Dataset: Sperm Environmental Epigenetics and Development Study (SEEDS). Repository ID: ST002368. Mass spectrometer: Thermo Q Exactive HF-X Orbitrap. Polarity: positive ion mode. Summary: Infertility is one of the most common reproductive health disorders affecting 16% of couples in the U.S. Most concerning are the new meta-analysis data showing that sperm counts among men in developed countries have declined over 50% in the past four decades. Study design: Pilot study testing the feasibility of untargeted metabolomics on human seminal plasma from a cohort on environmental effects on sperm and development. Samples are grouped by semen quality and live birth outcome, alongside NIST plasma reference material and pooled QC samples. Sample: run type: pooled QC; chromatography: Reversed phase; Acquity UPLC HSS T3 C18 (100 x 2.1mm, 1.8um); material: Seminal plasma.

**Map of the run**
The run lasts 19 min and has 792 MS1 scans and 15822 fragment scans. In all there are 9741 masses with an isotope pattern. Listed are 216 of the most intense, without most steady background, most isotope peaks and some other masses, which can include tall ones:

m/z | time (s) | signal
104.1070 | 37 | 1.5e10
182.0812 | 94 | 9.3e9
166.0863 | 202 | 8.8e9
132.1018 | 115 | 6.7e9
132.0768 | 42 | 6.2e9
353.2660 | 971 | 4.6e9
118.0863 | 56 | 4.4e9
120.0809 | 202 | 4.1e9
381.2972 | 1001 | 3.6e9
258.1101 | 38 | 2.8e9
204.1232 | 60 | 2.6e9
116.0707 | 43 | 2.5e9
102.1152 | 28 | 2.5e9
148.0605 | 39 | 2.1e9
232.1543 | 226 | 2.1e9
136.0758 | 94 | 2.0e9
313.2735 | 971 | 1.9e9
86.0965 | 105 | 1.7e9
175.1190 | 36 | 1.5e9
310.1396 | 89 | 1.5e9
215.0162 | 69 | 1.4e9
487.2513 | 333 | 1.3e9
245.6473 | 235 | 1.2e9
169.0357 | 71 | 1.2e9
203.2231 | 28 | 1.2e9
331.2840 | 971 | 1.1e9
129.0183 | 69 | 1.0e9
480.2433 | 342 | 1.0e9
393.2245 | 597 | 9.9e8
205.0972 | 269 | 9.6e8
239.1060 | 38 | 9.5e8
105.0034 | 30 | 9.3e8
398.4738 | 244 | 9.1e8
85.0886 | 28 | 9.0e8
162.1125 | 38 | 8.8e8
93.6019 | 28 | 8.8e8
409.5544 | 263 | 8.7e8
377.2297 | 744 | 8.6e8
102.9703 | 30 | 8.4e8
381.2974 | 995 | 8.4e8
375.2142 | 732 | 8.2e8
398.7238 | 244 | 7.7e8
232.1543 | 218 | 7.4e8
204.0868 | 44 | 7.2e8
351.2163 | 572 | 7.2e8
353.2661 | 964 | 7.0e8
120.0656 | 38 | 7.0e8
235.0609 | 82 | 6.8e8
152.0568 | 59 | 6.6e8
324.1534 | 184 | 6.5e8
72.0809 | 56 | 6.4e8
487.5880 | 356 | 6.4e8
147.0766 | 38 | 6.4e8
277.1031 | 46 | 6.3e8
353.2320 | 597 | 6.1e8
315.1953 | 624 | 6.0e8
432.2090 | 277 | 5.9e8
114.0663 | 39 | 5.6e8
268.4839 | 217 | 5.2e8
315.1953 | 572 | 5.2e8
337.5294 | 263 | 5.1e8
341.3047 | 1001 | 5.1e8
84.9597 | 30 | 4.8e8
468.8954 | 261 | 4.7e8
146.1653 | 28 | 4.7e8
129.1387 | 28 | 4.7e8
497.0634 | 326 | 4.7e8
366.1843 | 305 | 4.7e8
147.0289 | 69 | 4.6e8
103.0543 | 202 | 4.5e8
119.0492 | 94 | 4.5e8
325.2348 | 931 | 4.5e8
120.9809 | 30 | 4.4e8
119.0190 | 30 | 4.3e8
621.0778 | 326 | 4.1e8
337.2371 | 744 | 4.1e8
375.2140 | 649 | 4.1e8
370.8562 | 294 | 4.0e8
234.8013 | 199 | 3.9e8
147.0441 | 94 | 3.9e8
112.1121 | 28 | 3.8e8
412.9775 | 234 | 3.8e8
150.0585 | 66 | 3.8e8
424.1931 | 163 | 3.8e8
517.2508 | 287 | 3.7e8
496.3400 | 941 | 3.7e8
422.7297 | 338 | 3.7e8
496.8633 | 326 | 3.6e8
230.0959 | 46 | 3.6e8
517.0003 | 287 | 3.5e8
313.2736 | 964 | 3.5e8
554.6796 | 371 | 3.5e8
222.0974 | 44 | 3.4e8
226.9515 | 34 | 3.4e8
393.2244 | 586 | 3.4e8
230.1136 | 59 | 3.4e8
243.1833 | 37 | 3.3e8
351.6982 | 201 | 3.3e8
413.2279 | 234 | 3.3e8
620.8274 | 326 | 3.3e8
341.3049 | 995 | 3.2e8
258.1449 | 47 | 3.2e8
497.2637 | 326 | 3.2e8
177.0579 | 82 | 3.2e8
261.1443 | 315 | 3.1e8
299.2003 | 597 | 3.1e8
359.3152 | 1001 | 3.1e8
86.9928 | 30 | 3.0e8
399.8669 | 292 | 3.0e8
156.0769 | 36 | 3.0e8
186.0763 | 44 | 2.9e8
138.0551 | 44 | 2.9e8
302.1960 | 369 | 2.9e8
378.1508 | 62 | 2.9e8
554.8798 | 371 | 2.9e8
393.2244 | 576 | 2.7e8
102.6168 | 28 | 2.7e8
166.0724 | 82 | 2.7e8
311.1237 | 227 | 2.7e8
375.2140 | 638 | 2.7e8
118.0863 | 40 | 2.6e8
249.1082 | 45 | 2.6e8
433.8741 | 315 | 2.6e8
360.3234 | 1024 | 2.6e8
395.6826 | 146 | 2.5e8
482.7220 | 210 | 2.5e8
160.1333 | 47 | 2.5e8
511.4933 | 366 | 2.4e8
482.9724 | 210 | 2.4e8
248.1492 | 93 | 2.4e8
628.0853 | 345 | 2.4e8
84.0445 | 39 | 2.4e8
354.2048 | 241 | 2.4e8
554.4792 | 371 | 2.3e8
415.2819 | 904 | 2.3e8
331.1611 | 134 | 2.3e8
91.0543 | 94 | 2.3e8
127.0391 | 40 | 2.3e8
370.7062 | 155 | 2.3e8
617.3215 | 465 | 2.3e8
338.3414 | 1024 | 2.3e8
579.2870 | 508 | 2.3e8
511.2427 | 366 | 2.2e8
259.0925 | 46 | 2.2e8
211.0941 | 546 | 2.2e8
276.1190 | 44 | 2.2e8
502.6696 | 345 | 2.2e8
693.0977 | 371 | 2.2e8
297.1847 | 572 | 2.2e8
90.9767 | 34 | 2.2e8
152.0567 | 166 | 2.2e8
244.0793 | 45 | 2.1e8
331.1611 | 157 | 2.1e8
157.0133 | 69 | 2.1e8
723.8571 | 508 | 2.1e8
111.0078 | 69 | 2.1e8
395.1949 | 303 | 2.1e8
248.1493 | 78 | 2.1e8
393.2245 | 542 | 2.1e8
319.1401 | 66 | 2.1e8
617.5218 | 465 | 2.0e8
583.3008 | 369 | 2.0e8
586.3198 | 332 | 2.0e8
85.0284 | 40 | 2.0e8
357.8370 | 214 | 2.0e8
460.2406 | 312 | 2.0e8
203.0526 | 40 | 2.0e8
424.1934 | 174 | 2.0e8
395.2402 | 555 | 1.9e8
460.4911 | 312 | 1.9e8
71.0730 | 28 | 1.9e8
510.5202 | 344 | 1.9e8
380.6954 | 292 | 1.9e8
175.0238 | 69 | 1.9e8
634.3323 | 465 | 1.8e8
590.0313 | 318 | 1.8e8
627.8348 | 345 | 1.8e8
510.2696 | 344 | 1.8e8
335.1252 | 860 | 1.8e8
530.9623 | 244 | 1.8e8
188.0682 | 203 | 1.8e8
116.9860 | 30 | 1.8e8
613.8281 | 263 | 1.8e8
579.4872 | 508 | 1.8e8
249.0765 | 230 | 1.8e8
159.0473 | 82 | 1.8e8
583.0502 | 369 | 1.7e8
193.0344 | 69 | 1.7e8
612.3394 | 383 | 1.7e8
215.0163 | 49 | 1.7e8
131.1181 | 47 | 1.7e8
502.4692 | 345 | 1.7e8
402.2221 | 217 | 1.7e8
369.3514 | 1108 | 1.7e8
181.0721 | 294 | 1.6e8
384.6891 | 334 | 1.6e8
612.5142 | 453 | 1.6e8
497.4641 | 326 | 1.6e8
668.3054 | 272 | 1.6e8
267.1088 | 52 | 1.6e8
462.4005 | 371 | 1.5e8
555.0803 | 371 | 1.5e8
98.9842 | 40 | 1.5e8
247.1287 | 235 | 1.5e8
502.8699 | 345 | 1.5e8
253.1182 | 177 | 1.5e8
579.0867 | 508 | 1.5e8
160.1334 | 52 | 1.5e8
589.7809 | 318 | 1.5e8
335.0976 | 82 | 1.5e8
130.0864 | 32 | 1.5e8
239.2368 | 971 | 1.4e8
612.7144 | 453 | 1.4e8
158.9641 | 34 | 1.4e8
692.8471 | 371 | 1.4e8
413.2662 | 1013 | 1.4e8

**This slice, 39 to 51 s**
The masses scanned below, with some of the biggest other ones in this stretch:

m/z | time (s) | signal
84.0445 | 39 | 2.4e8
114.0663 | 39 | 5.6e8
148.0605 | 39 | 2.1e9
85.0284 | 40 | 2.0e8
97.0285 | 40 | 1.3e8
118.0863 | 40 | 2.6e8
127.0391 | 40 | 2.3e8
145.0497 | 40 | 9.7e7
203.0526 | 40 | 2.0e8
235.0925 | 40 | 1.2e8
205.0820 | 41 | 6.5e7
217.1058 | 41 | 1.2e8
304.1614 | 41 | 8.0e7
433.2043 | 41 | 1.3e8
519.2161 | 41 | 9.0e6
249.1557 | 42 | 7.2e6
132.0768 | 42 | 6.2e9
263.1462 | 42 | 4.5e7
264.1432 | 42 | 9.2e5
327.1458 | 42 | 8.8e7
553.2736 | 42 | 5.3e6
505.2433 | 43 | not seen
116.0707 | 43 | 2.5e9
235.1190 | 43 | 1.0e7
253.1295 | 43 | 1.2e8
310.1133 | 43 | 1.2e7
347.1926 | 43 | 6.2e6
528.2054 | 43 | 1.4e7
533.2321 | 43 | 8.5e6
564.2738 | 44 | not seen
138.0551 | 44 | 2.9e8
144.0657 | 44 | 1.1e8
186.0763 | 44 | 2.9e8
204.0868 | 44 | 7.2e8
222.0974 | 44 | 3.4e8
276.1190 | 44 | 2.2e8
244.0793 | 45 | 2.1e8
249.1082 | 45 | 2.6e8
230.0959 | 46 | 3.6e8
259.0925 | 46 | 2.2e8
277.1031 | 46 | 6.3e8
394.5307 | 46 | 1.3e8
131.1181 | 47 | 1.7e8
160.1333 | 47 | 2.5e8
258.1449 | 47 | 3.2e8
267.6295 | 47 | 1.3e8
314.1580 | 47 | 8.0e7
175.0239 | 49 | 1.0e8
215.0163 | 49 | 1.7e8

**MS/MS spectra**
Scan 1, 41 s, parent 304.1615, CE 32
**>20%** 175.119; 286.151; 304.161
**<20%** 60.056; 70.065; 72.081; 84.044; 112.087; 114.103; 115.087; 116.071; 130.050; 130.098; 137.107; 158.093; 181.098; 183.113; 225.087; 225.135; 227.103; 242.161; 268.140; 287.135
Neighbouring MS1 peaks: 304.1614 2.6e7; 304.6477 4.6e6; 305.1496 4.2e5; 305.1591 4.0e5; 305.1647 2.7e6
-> Composition C11H22N5O5+; not identified further. Estimated probability 1.00. Likely class: Carboxylic acids and derivatives.
Peaks:
  70.065 C4H8N+
  84.044 C4H6NO+
  112.087 C5H10N3+
  114.103 C5H12N3+
  115.087 C5H11N2O+
  116.071 C5H10NO2+
  130.050 C5H8NO3+
  130.098 C5H12N3O+
  137.107 C8H13N2+
  158.093 C6H12N3O2+
  175.119 C6H15N4O2+
  183.113 C9H15N2O2+
  225.087 C10H13N2O4+
  227.103 C10H15N2O4+ (CH7N3O lost)
  242.161 C10H20N5O2+ (CH2O3 lost)
  268.140 C11H18N5O3+ (2 H2O lost)
  286.151 C11H20N5O4+ (H2O lost)
  287.135 C11H19N4O5+ (NH3 lost)
  304.161 C11H22N5O5+ (precursor)

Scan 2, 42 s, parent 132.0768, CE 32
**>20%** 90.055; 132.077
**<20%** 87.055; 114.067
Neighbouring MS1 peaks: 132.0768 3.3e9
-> Composition C4H10N3O2+; not identified further. Estimated probability 1.00. Likely class: Carboxylic acids and derivatives. May be an in-source fragment.
Peaks:
  90.055 C3H8NO2+ (CH2N2 lost)
  132.077 C4H10N3O2+ (precursor)

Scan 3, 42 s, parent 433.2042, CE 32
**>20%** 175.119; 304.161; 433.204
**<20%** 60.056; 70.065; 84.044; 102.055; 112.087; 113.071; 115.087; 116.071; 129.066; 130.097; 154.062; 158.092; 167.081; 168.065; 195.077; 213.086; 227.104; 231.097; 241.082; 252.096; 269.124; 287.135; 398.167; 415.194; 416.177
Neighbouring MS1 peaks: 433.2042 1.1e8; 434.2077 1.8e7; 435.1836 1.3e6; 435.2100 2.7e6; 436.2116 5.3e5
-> Ion C16H29N6O8+, likely [M+H]+ of C16H28N6O8; structure open. Estimated probability 1.00. Likely class: Polypeptides.
Ranked candidates for C16H28N6O8 [M+H]+:
  glutamylglutamylarginine, NC(N)=NCCCC(NC(=O)C(CCC(=O)O)NC(=O)C(N)CCC(=O)O)C(=O)O 0.43
  other 0.57
Peaks:
  70.065 C4H8N+
  84.044 C4H6NO+
  102.055 C4H8NO2+
  112.087 C5H10N3+
  113.071 C5H9N2O+
  115.087 C5H11N2O+
  116.071 C5H10NO2+
  129.066 C5H9N2O2+
  130.097 C5H12N3O+
  154.062 C6H8N3O2+
  158.092 C6H12N3O2+
  167.081 C8H11N2O2+
  168.065 C8H10NO3+
  175.119 C6H15N4O2+
  195.077 C9H11N2O3+
  213.086 C9H13N2O4+
  231.097 C9H15N2O5+
  241.082 C10H13N2O5+
  287.135 C11H19N4O5+
  304.161 C11H22N5O5+
  398.167 C16H24N5O7+ (H2O + NH3 lost)
  415.194 C16H27N6O7+ (H2O lost)
  416.177 C16H26N5O8+ (NH3 lost)
  433.204 C16H29N6O8+ (precursor)

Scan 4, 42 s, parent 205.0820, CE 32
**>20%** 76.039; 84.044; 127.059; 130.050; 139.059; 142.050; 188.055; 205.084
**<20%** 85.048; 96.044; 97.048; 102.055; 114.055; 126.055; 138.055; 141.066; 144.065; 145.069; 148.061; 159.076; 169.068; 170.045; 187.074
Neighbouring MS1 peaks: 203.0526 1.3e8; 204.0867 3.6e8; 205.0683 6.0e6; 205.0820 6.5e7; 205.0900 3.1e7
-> Ion C7H13N2O5+, likely [M+H]+ of C7H12N2O5; structure open. Estimated probability 0.99. Likely class: Carboxylic acids and derivatives.
Ranked candidates for C7H12N2O5 [M+H]+:
  Glutamylglycine, NC(CCC(=O)NCC(=O)O)C(=O)O 0.24
  glycyl-glutamate, NCC(=O)NC(CCC(=O)O)C(=O)O 0.09
  other 0.67
Peaks:
  76.039 C2H6NO2+
  84.044 C4H6NO+
  96.044 C5H6NO+
  102.055 C4H8NO2+
  126.055 C6H8NO2+ (CH5NO3 lost)
  130.050 C5H8NO3+ (C2H5NO2 lost)
  142.050 C6H8NO3+ (CH5NO2 lost)
  144.065 C6H10NO3+ (CH3NO2 lost)
  148.061 C5H10NO4+ (C2H3NO lost)
  159.076 C6H11N2O3+ (CH2O2 lost)
  170.045 C7H8NO4+ (H2O + NH3 lost)
  188.055 C7H10NO5+ (NH3 lost)
  205.084 C7H13N2O5+ (precursor)

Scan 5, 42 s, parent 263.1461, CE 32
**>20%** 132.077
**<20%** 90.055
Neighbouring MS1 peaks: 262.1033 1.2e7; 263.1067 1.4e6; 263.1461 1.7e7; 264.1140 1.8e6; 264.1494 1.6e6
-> Composition C8H19N6O4+; not identified further. Estimated probability 1.00. Likely class: Carboxylic acids and derivatives.
Peaks:
  90.055 C3H8NO2+
  132.077 C4H10N3O2+

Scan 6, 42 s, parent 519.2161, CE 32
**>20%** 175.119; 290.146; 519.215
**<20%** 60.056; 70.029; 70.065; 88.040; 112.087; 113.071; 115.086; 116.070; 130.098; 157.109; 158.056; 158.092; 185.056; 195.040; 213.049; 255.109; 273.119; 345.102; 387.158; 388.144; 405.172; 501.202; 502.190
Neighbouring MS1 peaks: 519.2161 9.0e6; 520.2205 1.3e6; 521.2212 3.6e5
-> Ion C18H31N8O10+, likely [M+H]+ of C18H30N8O10; structure open. Estimated probability 1.00.
Ranked candidates for C18H30N8O10 [M+H]+:
  N=C(N)NCCCC(NC(=O)C(CC(=O)O)NC(=O)C(CC(=O)O)NC(=O)C(N)CC(N)=O)C(=O)O (in silico) 0.07
  N=C(N)NCCCC(NC(=O)CC(NC(=O)C(CC(=O)O)NC(=O)C(N)CC(N)=O)C(=O)O)C(=O)O (in silico) 0.03
  other 0.90
Peaks:
  70.065 C4H8N+
  88.040 C3H6NO2+
  112.087 C5H10N3+
  115.086 C5H11N2O+
  116.070 C5H10NO2+
  158.056 C5H8N3O3+
  158.092 C6H12N3O2+
  175.119 C6H15N4O2+
  273.119 C10H17N4O5+
  290.146 C10H20N5O5+
  388.144 C9H22N7O10+
  405.172 C14H25N6O8+
  502.190 C18H28N7O10+ (NH3 lost)
  519.215 C18H31N8O10+ (precursor)

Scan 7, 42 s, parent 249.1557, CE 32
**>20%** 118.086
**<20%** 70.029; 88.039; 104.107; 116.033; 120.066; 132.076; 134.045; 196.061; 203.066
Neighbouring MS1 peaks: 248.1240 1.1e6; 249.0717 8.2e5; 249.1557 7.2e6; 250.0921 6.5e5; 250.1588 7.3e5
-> Tentative composition C9H21N4O4+. Estimated probability 0.81.
Peaks:
  70.029 C3H4NO+
  88.039 C3H6NO2+
  118.086 C5H12NO2+
  120.066 C4H10NO3+
  132.076 C4H10N3O2+
  134.045 C4H8NO4+

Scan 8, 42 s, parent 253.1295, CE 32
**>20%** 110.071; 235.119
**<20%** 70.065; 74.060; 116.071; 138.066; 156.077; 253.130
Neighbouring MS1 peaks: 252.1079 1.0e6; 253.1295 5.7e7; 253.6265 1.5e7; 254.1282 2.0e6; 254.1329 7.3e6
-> [M+H]+ of C11H16N4O3; a weak lead is Histidylproline, NC(Cc1c[nH]cn1)C(=O)N1CCCC1C(=O)O or something close to it. Estimated probability 0.54. Likely class: Carboxylic acids and derivatives.
Peaks:
  110.071 C5H8N3+
  116.071 C5H10NO2+
  138.066 C6H8N3O+
  156.077 C6H10N3O2+ (C5H7NO lost)
  235.119 C11H15N4O2+ (H2O lost)
  253.130 C11H17N4O3+ (precursor)

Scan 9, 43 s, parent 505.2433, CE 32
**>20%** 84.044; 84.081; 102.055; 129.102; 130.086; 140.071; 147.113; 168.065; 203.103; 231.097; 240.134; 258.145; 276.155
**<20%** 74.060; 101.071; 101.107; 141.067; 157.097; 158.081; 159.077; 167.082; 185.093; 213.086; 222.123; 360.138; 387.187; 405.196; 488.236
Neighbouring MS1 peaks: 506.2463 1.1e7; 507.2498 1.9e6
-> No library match. Formula: undetermined. Small ions: 168.065 C8H10NO3+, 167.082 C8H11N2O2+, 159.077 C6H11N2O3+, 158.081 C7H12NO3+, 157.097 C7H13N2O2+, 147.113 C6H15N2O2+, 140.071 C7H10NO2+, 130.086 C6H12NO2+, 129.102 C6H13N2O+, 102.055 C4H8NO2+, 101.071 C4H9N2O+, 84.081 C5H10N+, 84.044 C4H6NO+, 74.060 C3H8NO+. Commonly read as 84.081 (lysine or pipecolate immonium), 84.044 (glutamate or glutamine fragment), though other structures fit.

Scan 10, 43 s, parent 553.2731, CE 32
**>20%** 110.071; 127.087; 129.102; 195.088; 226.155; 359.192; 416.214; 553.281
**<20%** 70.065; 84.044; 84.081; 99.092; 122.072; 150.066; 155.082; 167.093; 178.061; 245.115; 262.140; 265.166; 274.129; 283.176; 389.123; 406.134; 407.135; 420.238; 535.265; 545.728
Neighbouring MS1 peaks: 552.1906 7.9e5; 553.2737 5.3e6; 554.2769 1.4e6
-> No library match. Formula: undetermined. Small ions: 167.093 C7H11N4O+, 155.082 C7H11N2O2+, 129.102 C6H13N2O+, 127.087 C6H11N2O+, 110.071 C5H8N3+, 99.092 C5H11N2+, 84.081 C5H10N+, 84.044 C4H6NO+, 70.065 C4H8N+. Commonly read as 110.071 (histidine immonium), 84.081 (lysine or pipecolate immonium), 70.065 (proline immonium), though other structures fit.

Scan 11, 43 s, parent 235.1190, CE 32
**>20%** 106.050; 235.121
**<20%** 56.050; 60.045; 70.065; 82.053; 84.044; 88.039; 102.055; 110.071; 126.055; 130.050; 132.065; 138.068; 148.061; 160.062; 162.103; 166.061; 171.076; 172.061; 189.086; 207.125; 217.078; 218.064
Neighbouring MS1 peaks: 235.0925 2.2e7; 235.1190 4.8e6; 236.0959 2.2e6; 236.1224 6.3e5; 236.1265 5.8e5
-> Elutes with scan 8, whose fragments include this mass, so it may be a piece formed before the scan. Without that clue: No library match. Formula: undetermined. Small ions: 162.103 C9H12N3+, 160.062 C7H6N5+, 126.055 C6H8NO2+, 110.071 C5H8N3+, 102.055 C4H8NO2+, 88.039 C3H6NO2+, 84.044 C4H6NO+, 70.065 C4H8N+, 60.045 C2H6NO+. Commonly read as 110.071 (histidine immonium), 84.044 (glutamate or glutamine fragment), though other structures fit. The spectrum may be mixed.

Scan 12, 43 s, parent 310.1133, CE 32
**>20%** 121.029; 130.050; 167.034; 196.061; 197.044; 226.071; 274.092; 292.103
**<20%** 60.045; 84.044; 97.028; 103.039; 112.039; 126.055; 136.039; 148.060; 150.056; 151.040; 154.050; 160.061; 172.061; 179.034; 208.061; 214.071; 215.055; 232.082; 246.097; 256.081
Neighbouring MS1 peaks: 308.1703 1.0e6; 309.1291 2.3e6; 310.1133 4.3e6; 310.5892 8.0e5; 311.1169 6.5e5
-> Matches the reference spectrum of N-acetylneuraminate. Formula C11H19NO9, ion [M+H]+, structure CC(O)=NC1C(O)CC(O)(C(=O)O)OC1C(O)C(O)CO. Could also be Aceneuramic acid (CC(=O)NC(C(O)CC(=O)C(=O)O)C(O)C(O)C(O)CO). Compound class: Organooxygen compounds.
Peaks:
  60.045 C2H6NO+
  84.044 C4H6NO+
  103.039 C4H7O3+
  112.039 C5H6NO2+
  121.029 C7H5O2+
  126.055 C6H8NO2+
  130.050 C5H8NO3+
  136.039 C7H6NO2+
  150.056 C8H8NO2+
  151.040 C8H7O3+
  154.050 C7H8NO3+
  167.034 C8H7O4+
  172.061 C7H10NO4+
  179.034 C9H7O4+
  196.061 C9H10NO4+
  197.044 C9H9O5+
  214.071 C9H12NO5+
  215.055 C9H11O6+
  232.082 C9H14NO6+ (C2H6O3 lost)
  256.081 C11H14NO6+ (3 H2O lost)
  274.092 C11H16NO7+ (2 H2O lost)
  292.103 C11H18NO8+ (H2O lost)

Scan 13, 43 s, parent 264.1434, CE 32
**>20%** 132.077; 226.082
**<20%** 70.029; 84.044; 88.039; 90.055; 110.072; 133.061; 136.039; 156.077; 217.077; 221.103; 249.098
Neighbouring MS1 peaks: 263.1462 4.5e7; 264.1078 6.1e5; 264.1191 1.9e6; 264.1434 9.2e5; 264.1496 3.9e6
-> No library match. Formula: undetermined. Small ions: 156.077 C6H10N3O2+, 110.072 C5H8N3+, 90.055 C3H8NO2+, 88.039 C3H6NO2+, 84.044 C4H6NO+. Commonly read as 110.072 (histidine immonium), though other structures fit. The spectrum may be mixed.

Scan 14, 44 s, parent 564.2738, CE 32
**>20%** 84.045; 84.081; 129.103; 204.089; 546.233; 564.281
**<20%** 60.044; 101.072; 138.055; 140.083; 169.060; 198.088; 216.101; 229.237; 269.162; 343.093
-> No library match. Formula: undetermined. Small ions: 138.055 C7H8NO2+, 129.103 C6H13N2O+, 84.081 C5H10N+, 84.045 C4H6NO+, 60.044 C2H6NO+. Commonly read as 84.081 (lysine or pipecolate immonium), 84.045 (glutamate or glutamine fragment), though other structures fit.

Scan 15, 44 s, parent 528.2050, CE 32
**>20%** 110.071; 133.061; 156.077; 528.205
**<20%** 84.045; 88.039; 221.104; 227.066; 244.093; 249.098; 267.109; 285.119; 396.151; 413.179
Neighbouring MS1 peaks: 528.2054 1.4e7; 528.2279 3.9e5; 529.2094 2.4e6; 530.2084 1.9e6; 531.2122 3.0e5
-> Ion C20H30N7O10+, likely [M+H]+ of C20H29N7O10; structure open. Estimated probability 1.00. Likely class: Polypeptides.
Ranked candidates for C20H29N7O10 [M+H]+:
  NC(=O)CCC(NC(=O)C(N)CC(=O)O)C(=O)NC(CCC(=O)O)C(=O)NC(Cc1cnc[nH]1)C(=O)O (in silico) 0.21
  other 0.79
Peaks:
  84.045 C4H6NO+
  88.039 C3H6NO2+
  110.071 C5H8N3+
  133.061 C4H9N2O3+
  156.077 C6H10N3O2+
  221.104 C10H13N4O2+
  227.066 C9H11N2O5+
  244.093 C9H14N3O5+
  249.098 C11H13N4O3+
  267.109 C11H15N4O4+
  396.151 C16H22N5O7+
  528.205 C20H30N7O10+ (precursor)

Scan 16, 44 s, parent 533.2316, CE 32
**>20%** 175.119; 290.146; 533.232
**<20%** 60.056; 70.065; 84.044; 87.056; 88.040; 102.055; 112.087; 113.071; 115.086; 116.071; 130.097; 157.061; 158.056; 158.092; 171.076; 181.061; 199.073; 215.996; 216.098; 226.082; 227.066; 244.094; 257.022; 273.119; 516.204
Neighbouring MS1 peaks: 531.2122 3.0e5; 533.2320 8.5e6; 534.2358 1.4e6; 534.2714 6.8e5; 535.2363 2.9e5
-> Ion C19H33N8O10+, likely [M+H]+ of C19H32N8O10; structure open. Estimated probability 1.00. Likely class: Polypeptides.
Peaks:
  70.065 C4H8N+
  84.044 C4H6NO+
  87.056 C3H7N2O+
  88.040 C3H6NO2+
  102.055 C4H8NO2+
  112.087 C5H10N3+
  113.071 C5H9N2O+
  115.086 C5H11N2O+
  116.071 C5H10NO2+
  130.097 C5H12N3O+
  157.061 C6H9N2O3+
  158.056 C5H8N3O3+
  158.092 C6H12N3O2+
  171.076 C7H11N2O3+
  175.119 C6H15N4O2+
  181.061 C8H9N2O3+
  199.073 C9H7N6+
  216.098 C8H14N3O4+
  226.082 C9H12N3O4+
  227.066 C9H11N2O5+
  290.146 C10H20N5O5+
  516.204 C19H30N7O10+ (NH3 lost)
  533.232 C19H33N8O10+ (precursor)

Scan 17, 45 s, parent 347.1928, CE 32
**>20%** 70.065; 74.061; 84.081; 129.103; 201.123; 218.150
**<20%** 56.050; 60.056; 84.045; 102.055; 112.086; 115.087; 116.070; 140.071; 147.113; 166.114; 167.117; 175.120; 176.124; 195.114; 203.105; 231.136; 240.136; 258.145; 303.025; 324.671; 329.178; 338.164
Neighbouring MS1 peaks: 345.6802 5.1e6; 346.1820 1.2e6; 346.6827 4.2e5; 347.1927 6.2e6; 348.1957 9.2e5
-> Ion C14H27N4O6+, likely [M+H]+ of C14H26N4O6; structure open. Estimated probability 0.96. Likely class: Carboxylic acids and derivatives.
Ranked candidates for C14H26N4O6 [M+H]+:
  NC(CCC(=O)NCCCCNC(=O)CCC(N)C(=O)O)C(=O)O 0.06
  CC(NC(=O)C(CCCCN)NC(=O)CCC(N)C(=O)O)C(=O)O (in silico) 0.05
  other 0.89
Peaks:
  56.050 C3H6N+
  70.065 C4H8N+
  74.061 C3H8NO+
  84.045 C4H6NO+
  84.081 C5H10N+
  102.055 C4H8NO2+
  112.086 C5H10N3+
  115.087 C5H11N2O+
  116.070 C5H10NO2+
  129.103 C6H13N2O+
  140.071 C7H10NO2+
  147.113 C6H15N2O2+
  167.117 C9H15N2O+
  175.120 C6H15N4O2+
  195.114 C10H15N2O2+
  201.123 C9H17N2O3+
  218.150 C9H20N3O3+
  258.145 C11H20N3O4+ (C3H7NO2 lost)

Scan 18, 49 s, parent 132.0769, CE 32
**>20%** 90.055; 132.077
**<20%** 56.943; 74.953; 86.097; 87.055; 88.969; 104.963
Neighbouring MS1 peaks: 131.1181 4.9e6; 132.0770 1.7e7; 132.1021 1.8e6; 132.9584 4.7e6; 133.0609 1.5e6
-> [M+H]+ of C4H9N3O2; best candidate, uncertain: Creatine, CN(CC(=O)O)C(=N)N. Estimated probability 0.69. Likely class: Carboxylic acids and derivatives.
Ranked candidates for C4H9N3O2 [M+H]+:
  Creatine, CN(CC(=O)O)C(=N)N 0.69
  other 0.31
Peaks:
  90.055 C3H8NO2+ (CH2N2 lost)
  132.077 C4H10N3O2+ (precursor)

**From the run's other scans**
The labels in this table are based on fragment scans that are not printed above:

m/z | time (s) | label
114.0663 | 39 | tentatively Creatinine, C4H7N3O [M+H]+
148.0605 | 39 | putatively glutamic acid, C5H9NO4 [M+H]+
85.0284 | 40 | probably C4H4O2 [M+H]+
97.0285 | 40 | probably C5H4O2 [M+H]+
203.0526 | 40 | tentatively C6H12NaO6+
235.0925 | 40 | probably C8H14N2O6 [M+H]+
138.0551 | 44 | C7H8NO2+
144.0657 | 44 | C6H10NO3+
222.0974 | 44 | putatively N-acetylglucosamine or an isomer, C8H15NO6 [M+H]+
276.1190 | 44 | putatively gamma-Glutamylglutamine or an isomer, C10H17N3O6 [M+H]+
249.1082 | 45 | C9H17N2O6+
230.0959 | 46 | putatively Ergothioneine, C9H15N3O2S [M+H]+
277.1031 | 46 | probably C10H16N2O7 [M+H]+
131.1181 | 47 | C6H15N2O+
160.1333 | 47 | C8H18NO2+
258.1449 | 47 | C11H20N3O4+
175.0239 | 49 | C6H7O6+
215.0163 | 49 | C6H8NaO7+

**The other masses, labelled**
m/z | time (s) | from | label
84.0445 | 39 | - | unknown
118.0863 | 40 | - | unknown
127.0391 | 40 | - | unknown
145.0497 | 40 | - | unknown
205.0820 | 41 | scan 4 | probably C7H12N2O5 [M+H]+
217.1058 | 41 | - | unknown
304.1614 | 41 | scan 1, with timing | C11H22N5O5+, probably an in-source fragment of the molecule that gives 433.2043 (C16H28N6O8)
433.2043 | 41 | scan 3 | probably C16H28N6O8 [M+H]+
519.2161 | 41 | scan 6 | probably C18H30N8O10 [M+H]+
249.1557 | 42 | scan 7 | tentatively C9H21N4O4+
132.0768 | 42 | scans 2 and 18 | tentatively Creatine, C4H9N3O2 [M+H]+
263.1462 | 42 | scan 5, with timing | probably [2M+H]+ of the molecule that gives 132.0768 (tentatively Creatine)
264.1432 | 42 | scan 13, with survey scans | probably an isotope peak of 263.1462
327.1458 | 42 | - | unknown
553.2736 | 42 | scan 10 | unknown
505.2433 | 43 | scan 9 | unknown
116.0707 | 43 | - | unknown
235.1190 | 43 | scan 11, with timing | probably an in-source fragment of the molecule that gives 253.1295 (tentatively Histidylproline or an isomer)
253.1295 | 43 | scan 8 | tentatively Histidylproline or an isomer, C11H16N4O3 [M+H]+
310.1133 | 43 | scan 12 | putatively N-acetylneuraminate or an isomer, C11H19NO9 [M+H]+
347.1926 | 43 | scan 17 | probably C14H26N4O6 [M+H]+
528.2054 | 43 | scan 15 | probably C20H29N7O10 [M+H]+
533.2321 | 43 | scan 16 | probably C19H32N8O10 [M+H]+
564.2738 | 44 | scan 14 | unknown
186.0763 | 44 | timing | probably [M+H-2H2O]+ of the molecule that gives 222.0974 (putatively N-acetylglucosamine or an isomer)
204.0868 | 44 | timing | probably [M+H-H2O]+ of the molecule that gives 222.0974 (putatively N-acetylglucosamine or an isomer)
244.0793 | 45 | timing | probably [M+Na]+ of the molecule that gives 222.0974 (putatively N-acetylglucosamine or an isomer)
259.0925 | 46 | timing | probably [M+H-H2O]+ of the molecule that gives 277.1031 (C10H16N2O7)
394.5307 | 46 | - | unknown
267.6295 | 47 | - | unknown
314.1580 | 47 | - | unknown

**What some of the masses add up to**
- At 41 s, 2 masses probably come from one molecule, C16H28N6O8: 433.2043 [M+H]+ and 304.1614 fragment.
- At 42 s, 2 masses probably come from one molecule, tentatively Creatine (C4H9N3O2): 132.0768 [M+H]+ and 263.1462 [2M+H]+.
- At 43 s, 2 masses probably come from one molecule, tentatively Histidylproline or an isomer (C11H16N4O3): 253.1295 [M+H]+ and 235.1190 fragment.
- At 44 s, 4 masses probably come from one molecule, putatively N-acetylglucosamine or an isomer (C8H15NO6): 222.0974 [M+H]+, 244.0793 [M+Na]+, 204.0868 [M+H-H2O]+ and 186.0763 [M+H-2H2O]+.
- At 46 s, 2 masses probably come from one molecule, C10H16N2O7: 277.1031 [M+H]+ and 259.0925 [M+H-H2O]+.